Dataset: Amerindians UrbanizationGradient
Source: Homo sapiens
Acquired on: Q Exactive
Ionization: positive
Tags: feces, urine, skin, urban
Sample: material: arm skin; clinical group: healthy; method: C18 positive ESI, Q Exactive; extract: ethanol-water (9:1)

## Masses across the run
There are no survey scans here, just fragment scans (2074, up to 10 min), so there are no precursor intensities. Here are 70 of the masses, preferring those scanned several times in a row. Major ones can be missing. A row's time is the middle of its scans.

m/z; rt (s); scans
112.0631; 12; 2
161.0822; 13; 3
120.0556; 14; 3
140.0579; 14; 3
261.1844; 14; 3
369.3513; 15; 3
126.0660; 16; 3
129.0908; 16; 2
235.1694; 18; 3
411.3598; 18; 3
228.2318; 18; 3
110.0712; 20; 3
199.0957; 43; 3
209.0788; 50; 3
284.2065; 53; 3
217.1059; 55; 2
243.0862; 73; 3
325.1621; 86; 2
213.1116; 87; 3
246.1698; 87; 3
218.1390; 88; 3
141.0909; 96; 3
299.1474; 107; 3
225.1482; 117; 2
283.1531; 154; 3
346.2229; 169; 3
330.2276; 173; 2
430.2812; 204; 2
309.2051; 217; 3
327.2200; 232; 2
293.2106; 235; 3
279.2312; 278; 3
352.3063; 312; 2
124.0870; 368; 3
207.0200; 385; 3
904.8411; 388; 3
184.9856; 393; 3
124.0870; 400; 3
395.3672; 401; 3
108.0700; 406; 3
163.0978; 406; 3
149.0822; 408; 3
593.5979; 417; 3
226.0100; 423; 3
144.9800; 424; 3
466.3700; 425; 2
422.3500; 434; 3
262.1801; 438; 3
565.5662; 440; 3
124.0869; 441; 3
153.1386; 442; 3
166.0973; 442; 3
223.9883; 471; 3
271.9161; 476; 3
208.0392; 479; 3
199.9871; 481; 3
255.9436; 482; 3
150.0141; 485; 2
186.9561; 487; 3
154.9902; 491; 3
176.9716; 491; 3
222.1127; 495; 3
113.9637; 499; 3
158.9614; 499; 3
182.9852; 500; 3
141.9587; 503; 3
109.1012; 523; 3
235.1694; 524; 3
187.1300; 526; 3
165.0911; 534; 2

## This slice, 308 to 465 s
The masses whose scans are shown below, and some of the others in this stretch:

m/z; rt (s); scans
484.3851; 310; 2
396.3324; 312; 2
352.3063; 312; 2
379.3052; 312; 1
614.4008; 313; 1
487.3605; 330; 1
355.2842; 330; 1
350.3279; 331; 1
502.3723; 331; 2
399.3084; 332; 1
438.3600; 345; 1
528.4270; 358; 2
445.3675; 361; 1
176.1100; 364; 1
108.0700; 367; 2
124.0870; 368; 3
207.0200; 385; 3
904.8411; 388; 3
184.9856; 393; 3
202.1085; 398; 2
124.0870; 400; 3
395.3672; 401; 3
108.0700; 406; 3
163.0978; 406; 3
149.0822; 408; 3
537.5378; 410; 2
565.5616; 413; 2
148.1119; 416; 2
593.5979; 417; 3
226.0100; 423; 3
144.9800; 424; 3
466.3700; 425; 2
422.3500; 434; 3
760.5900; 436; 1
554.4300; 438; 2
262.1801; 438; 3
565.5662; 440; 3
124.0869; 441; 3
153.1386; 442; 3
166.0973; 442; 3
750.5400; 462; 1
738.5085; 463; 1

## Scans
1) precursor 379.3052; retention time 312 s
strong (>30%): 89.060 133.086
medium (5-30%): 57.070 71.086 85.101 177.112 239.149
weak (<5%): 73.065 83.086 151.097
[M+H]+ of C20H42O6; a weak lead is 2-[2-[2-[2-(2-decoxyethoxy)ethoxy]ethoxy]ethoxy]ethanol, CCCCCCCCCCOCCOCCOCCOCCOCCO or something close to it. Class: Organooxygen compounds.
Annotated peaks:
57.070 C4H9+
71.086 C5H11+
73.065 C4H9O+
85.101 C6H13+
89.060 C4H9O2+
177.112 C8H17O4+
239.149 C10H23O6+

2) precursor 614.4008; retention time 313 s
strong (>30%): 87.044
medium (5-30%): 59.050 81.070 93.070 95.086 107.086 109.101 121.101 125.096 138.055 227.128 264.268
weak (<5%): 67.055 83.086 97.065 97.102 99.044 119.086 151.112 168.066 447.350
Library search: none. Tentative formulas, best first: C29H61NO10P+, score 0.09. Fragments with one fitting formula: 138.055 C7H8NO2+, 109.101 C8H13+, 107.086 C8H11+, 95.086 C7H11+, 93.070 C7H9+, 87.044 C4H7O2+, 81.070 C6H9+, 59.050 C3H7O+.

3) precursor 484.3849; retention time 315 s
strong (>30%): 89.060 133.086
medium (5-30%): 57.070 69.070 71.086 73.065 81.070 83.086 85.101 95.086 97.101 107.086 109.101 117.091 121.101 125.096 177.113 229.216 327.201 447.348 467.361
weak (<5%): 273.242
[M+NH4]+ of C24H50O8; a weak lead is CCCCCCCCCCOCCOCCOCCOCCOCCOCCOCCO or something close to it. Class: Organooxygen compounds.
Annotated peaks:
57.070 C4H9+
69.070 C5H9+
71.086 C5H11+
73.065 C4H9O+
81.070 C6H9+
83.086 C6H11+
85.101 C6H13+
89.060 C4H9O2+
95.086 C7H11+
97.101 C7H13+
107.086 C8H11+
109.101 C8H13+
117.091 C6H13O2+
177.113 C8H17O4+
229.216 C14H29O2+
327.201 C14H31O8+
467.361 C24H51O8+ (loss of NH3)

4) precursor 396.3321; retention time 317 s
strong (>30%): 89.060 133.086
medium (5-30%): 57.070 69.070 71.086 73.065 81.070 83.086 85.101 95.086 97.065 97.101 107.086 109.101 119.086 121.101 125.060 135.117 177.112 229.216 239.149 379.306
Comes out with scan 1, and together they fit one molecule, C20H42O6, as [M+H]+ there and [M+NH4]+ here. [M+NH4]+ of C20H42O6; a weak lead is 2-[2-[2-[2-(2-decoxyethoxy)ethoxy]ethoxy]ethoxy]ethanol, CCCCCCCCCCOCCOCCOCCOCCOCCO or something close to it. Class: Organooxygen compounds.
Annotated peaks:
57.070 C4H9+
69.070 C5H9+
71.086 C5H11+
73.065 C4H9O+
81.070 C6H9+
83.086 C6H11+
85.101 C6H13+
89.060 C4H9O2+
95.086 C7H11+
97.065 C6H9O+
97.101 C7H13+
107.086 C8H11+
109.101 C8H13+
119.086 C9H11+
125.060 C7H9O2+
135.117 C10H15+
177.112 C8H17O4+
239.149 C10H23O6+
379.306 C20H43O6+ (loss of NH3)

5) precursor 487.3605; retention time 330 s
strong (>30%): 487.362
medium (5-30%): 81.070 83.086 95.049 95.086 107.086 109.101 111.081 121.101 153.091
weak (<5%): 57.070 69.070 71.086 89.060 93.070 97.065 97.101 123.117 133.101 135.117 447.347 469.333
Ion C25H52NaO7+, likely [M+Na]+ of C25H52O7; structure open. Class: Organooxygen compounds. Another ion of the same compound would help confirm this.
Annotated peaks:
57.070 C4H9+
69.070 C5H9+
71.086 C5H11+
81.070 C6H9+
83.086 C6H11+
93.070 C7H9+
95.049 C6H7O+
95.086 C7H11+
97.065 C6H9O+
97.101 C7H13+
107.086 C8H11+
109.101 C8H13+
111.081 C7H11O+
123.117 C9H15+
135.117 C10H15+
153.091 C9H13O2+
487.362 precursor

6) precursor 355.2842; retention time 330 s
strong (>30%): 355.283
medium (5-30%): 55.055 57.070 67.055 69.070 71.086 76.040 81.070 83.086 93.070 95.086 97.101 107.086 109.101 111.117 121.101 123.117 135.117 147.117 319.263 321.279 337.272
Composition C21H39O4+; not identified further.
Annotated peaks:
55.055 C4H7+
57.070 C4H9+
67.055 C5H7+
69.070 C5H9+
71.086 C5H11+
81.070 C6H9+
83.086 C6H11+
93.070 C7H9+
95.086 C7H11+
97.101 C7H13+
107.086 C8H11+
109.101 C8H13+
111.117 C8H15+
123.117 C9H15+
135.117 C10H15+
147.117 C11H15+
319.263 C21H35O2+ (loss of 2 H2O)
337.272 C21H37O3+ (loss of H2O)
355.283 precursor
Ranked candidates for C21H40O5 [M+H-H2O]+:
11-hydroxyhenicosanedioic acid, O=C(O)CCCCCCCCCC(O)CCCCCCCCCC(=O)O 0.11
not listed 0.89

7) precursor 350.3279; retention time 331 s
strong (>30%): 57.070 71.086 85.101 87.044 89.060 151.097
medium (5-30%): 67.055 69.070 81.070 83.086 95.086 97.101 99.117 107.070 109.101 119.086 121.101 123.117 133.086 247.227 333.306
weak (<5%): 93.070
[M+NH4]+ of C19H40O4; a weak lead is 2-[2-(2-tridecoxyethoxy)ethoxy]ethanol, CCCCCCCCCCCCCOCCOCCOCCO or something close to it. Class: Organooxygen compounds.
Annotated peaks:
57.070 C4H9+
67.055 C5H7+
69.070 C5H9+
71.086 C5H11+
81.070 C6H9+
83.086 C6H11+
85.101 C6H13+
87.044 C4H7O2+
93.070 C7H9+
95.086 C7H11+
97.101 C7H13+
99.117 C7H15+
107.070 C4H11O3+
109.101 C8H13+
119.086 C9H11+
123.117 C9H15+
151.097 C6H15O4+
247.227 C14H31O3+

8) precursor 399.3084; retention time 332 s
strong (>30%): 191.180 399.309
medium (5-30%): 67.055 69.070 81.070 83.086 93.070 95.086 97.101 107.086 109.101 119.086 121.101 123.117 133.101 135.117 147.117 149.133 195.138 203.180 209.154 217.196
Level 3: related to MG 16:1, with +C4H6O (+70.0419 Da). Likely C23H42O5, observed as [M+H]+. Treat the relationship as a lead only.
Annotated peaks:
67.055 C5H7+
69.070 C5H9+
81.070 C6H9+
83.086 C6H11+
93.070 C7H9+
95.086 C7H11+
97.101 C7H13+
107.086 C8H11+
109.101 C8H13+
119.086 C9H11+
123.117 C9H15+
135.117 C10H15+
147.117 C11H15+
149.133 C11H17+
195.138 C12H19O2+
209.154 C13H21O2+
399.309 precursor

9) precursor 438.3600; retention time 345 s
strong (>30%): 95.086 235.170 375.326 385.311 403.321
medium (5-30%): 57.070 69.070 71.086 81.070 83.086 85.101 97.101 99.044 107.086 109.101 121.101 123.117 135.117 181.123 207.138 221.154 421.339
Ion C26H48NO4+, likely [M+NH4]+ of C26H44O4; structure open.
Annotated peaks:
57.070 C4H9+
69.070 C5H9+
71.086 C5H11+
81.070 C6H9+
83.086 C6H11+
85.101 C6H13+
95.086 C7H11+
97.101 C7H13+
99.044 C5H7O2+
107.086 C8H11+
109.101 C8H13+
123.117 C9H15+
135.117 C10H15+
181.123 C11H17O2+
207.138 C13H19O2+
221.154 C14H21O2+
235.170 C15H23O2+
375.326 C25H43O2+ (loss of CH5NO2)
385.311 C26H41O2+ (loss of 2 H2O + NH3)
403.321 C26H43O3+ (loss of H2O + NH3)

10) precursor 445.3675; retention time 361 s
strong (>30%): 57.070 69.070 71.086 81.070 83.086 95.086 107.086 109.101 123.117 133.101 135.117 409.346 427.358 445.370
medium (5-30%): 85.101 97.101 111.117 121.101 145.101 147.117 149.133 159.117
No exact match. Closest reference: cholestan-6-oxo-3,5-diol (LMST01010126), CC(C)CCCC(C)C1CCC2C3CC(=O)C4(O)CC(O)CCC4(C)C3CCC12C ([M+H]+ 419.3520), shifted by +26.0157 (+C2H2). That gives C29H48O3 ([M+H]+). The scaffold is a hypothesis.
Annotated peaks:
57.070 C4H9+
69.070 C5H9+
71.086 C5H11+
81.070 C6H9+
83.086 C6H11+
85.101 C6H13+
95.086 C7H11+
97.101 C7H13+
107.086 C8H11+
109.101 C8H13+
111.117 C8H15+
123.117 C9H15+
135.117 C10H15+
145.101 C11H13+
147.117 C11H15+
149.133 C11H17+
159.117 C12H15+
409.346 C29H45O+ (loss of 2 H2O)
427.358 C29H47O2+ (loss of H2O)
445.370 precursor

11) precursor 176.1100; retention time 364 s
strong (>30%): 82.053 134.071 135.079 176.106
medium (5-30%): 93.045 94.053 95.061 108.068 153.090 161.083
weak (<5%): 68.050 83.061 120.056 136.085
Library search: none. No formula scored well.

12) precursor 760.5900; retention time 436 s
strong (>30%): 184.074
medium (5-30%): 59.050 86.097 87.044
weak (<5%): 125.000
Composition C42H83NO8P+; not identified further. Class: Glycerophospholipids.
Annotated peaks:
59.050 C3H7O+
86.097 C5H12N+
87.044 C4H7O2+
184.074 C5H15NO4P+

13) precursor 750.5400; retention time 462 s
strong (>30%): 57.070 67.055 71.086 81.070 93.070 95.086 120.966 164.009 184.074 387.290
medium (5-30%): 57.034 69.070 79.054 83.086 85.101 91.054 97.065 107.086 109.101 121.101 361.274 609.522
Composition C41H78NNaO7P+; not identified further. Class: Glycerophospholipids. Another ion of the same compound would help confirm this.
Annotated peaks:
57.034 C3H5O+
57.070 C4H9+
67.055 C5H7+
69.070 C5H9+
71.086 C5H11+
79.054 C6H7+
81.070 C6H9+
83.086 C6H11+
85.101 C6H13+
91.054 C7H7+
93.070 C7H9+
95.086 C7H11+
97.065 C6H9O+
107.086 C8H11+
109.101 C8H13+
164.009 C2H8NNaO4P+
361.274 C23H37O3+
387.290 C25H39O3+
609.522 C39H70NaO3+

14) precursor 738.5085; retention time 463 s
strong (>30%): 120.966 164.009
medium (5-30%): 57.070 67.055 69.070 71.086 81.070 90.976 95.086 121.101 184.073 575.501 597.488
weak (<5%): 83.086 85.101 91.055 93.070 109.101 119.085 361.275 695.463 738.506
Composition C39H74NNaO8P+; not identified further. Class: Glycerophospholipids.
Annotated peaks:
57.070 C4H9+
67.055 C5H7+
69.070 C5H9+
71.086 C5H11+
81.070 C6H9+
91.055 C7H7+
95.086 C7H11+
109.101 C8H13+
119.085 C9H11+
164.009 C2H8NNaO4P+
361.275 C23H37O3+
695.463 C37H69NaO8P+ (loss of C2H5N)
738.506 precursor

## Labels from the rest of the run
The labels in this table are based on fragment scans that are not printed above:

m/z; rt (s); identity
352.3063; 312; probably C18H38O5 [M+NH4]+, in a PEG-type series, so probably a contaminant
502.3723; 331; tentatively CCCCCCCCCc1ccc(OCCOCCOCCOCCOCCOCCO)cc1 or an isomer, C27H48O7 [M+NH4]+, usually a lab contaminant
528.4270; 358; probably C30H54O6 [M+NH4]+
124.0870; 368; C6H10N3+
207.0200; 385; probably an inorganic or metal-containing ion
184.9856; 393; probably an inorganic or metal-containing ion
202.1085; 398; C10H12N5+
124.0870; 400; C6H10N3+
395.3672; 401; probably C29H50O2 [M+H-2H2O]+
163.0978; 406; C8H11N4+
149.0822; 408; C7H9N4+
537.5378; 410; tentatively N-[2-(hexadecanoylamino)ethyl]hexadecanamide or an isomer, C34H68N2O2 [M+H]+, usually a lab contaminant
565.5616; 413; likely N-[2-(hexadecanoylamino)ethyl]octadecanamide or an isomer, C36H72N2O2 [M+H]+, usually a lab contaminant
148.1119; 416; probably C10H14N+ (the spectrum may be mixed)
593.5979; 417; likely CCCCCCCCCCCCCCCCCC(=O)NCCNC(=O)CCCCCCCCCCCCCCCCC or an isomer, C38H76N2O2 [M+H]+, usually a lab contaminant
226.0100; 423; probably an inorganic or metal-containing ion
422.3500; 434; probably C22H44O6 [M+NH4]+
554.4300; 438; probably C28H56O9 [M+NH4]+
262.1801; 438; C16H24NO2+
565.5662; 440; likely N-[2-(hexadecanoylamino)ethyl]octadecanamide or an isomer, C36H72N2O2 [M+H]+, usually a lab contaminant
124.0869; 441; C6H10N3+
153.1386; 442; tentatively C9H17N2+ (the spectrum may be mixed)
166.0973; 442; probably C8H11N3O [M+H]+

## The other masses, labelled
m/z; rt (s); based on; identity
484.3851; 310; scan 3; tentatively CCCCCCCCCCOCCOCCOCCOCCOCCOCCOCCO or an isomer, C24H50O8 [M+NH4]+, usually a lab contaminant
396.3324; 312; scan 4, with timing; probably [M+NH4]+ of the molecule that gives 379.3052 (C20H42O6), usually a lab contaminant
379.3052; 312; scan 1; tentatively 2-[2-[2-[2-(2-decoxyethoxy)ethoxy]ethoxy]ethoxy]ethanol or an isomer, C20H42O6 [M+H]+, usually a lab contaminant
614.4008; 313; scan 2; unknown
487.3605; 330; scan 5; probably C25H52O7 [M+Na]+
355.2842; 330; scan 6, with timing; C21H39O4+, though it may just be [M+Na]+ of the molecule that gives 350.3279 (tentatively 2-[2-(2-tridecoxyethoxy)ethoxy]ethanol or an isomer), usually a lab contaminant
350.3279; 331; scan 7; tentatively 2-[2-(2-tridecoxyethoxy)ethoxy]ethanol or an isomer, C19H40O4 [M+NH4]+, usually a lab contaminant
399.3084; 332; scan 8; probably C23H42O5 [M+H]+
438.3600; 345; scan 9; probably C26H44O4 [M+NH4]+
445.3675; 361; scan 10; probably C29H48O3 [M+H]+
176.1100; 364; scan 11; unknown
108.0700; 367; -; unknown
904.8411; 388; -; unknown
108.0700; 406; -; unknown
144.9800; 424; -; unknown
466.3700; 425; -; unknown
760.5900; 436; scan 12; C42H83NO8P+
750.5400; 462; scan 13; probably C41H78NNaO7P+
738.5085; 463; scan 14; C39H74NNaO8P+

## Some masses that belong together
- At 312 s, 2 masses probably come from one molecule, tentatively 2-[2-[2-[2-(2-decoxyethoxy)ethoxy]ethoxy]ethoxy]ethanol or an isomer (C20H42O6), usually a lab contaminant: 379.3052 [M+H]+ and 396.3324 [M+NH4]+.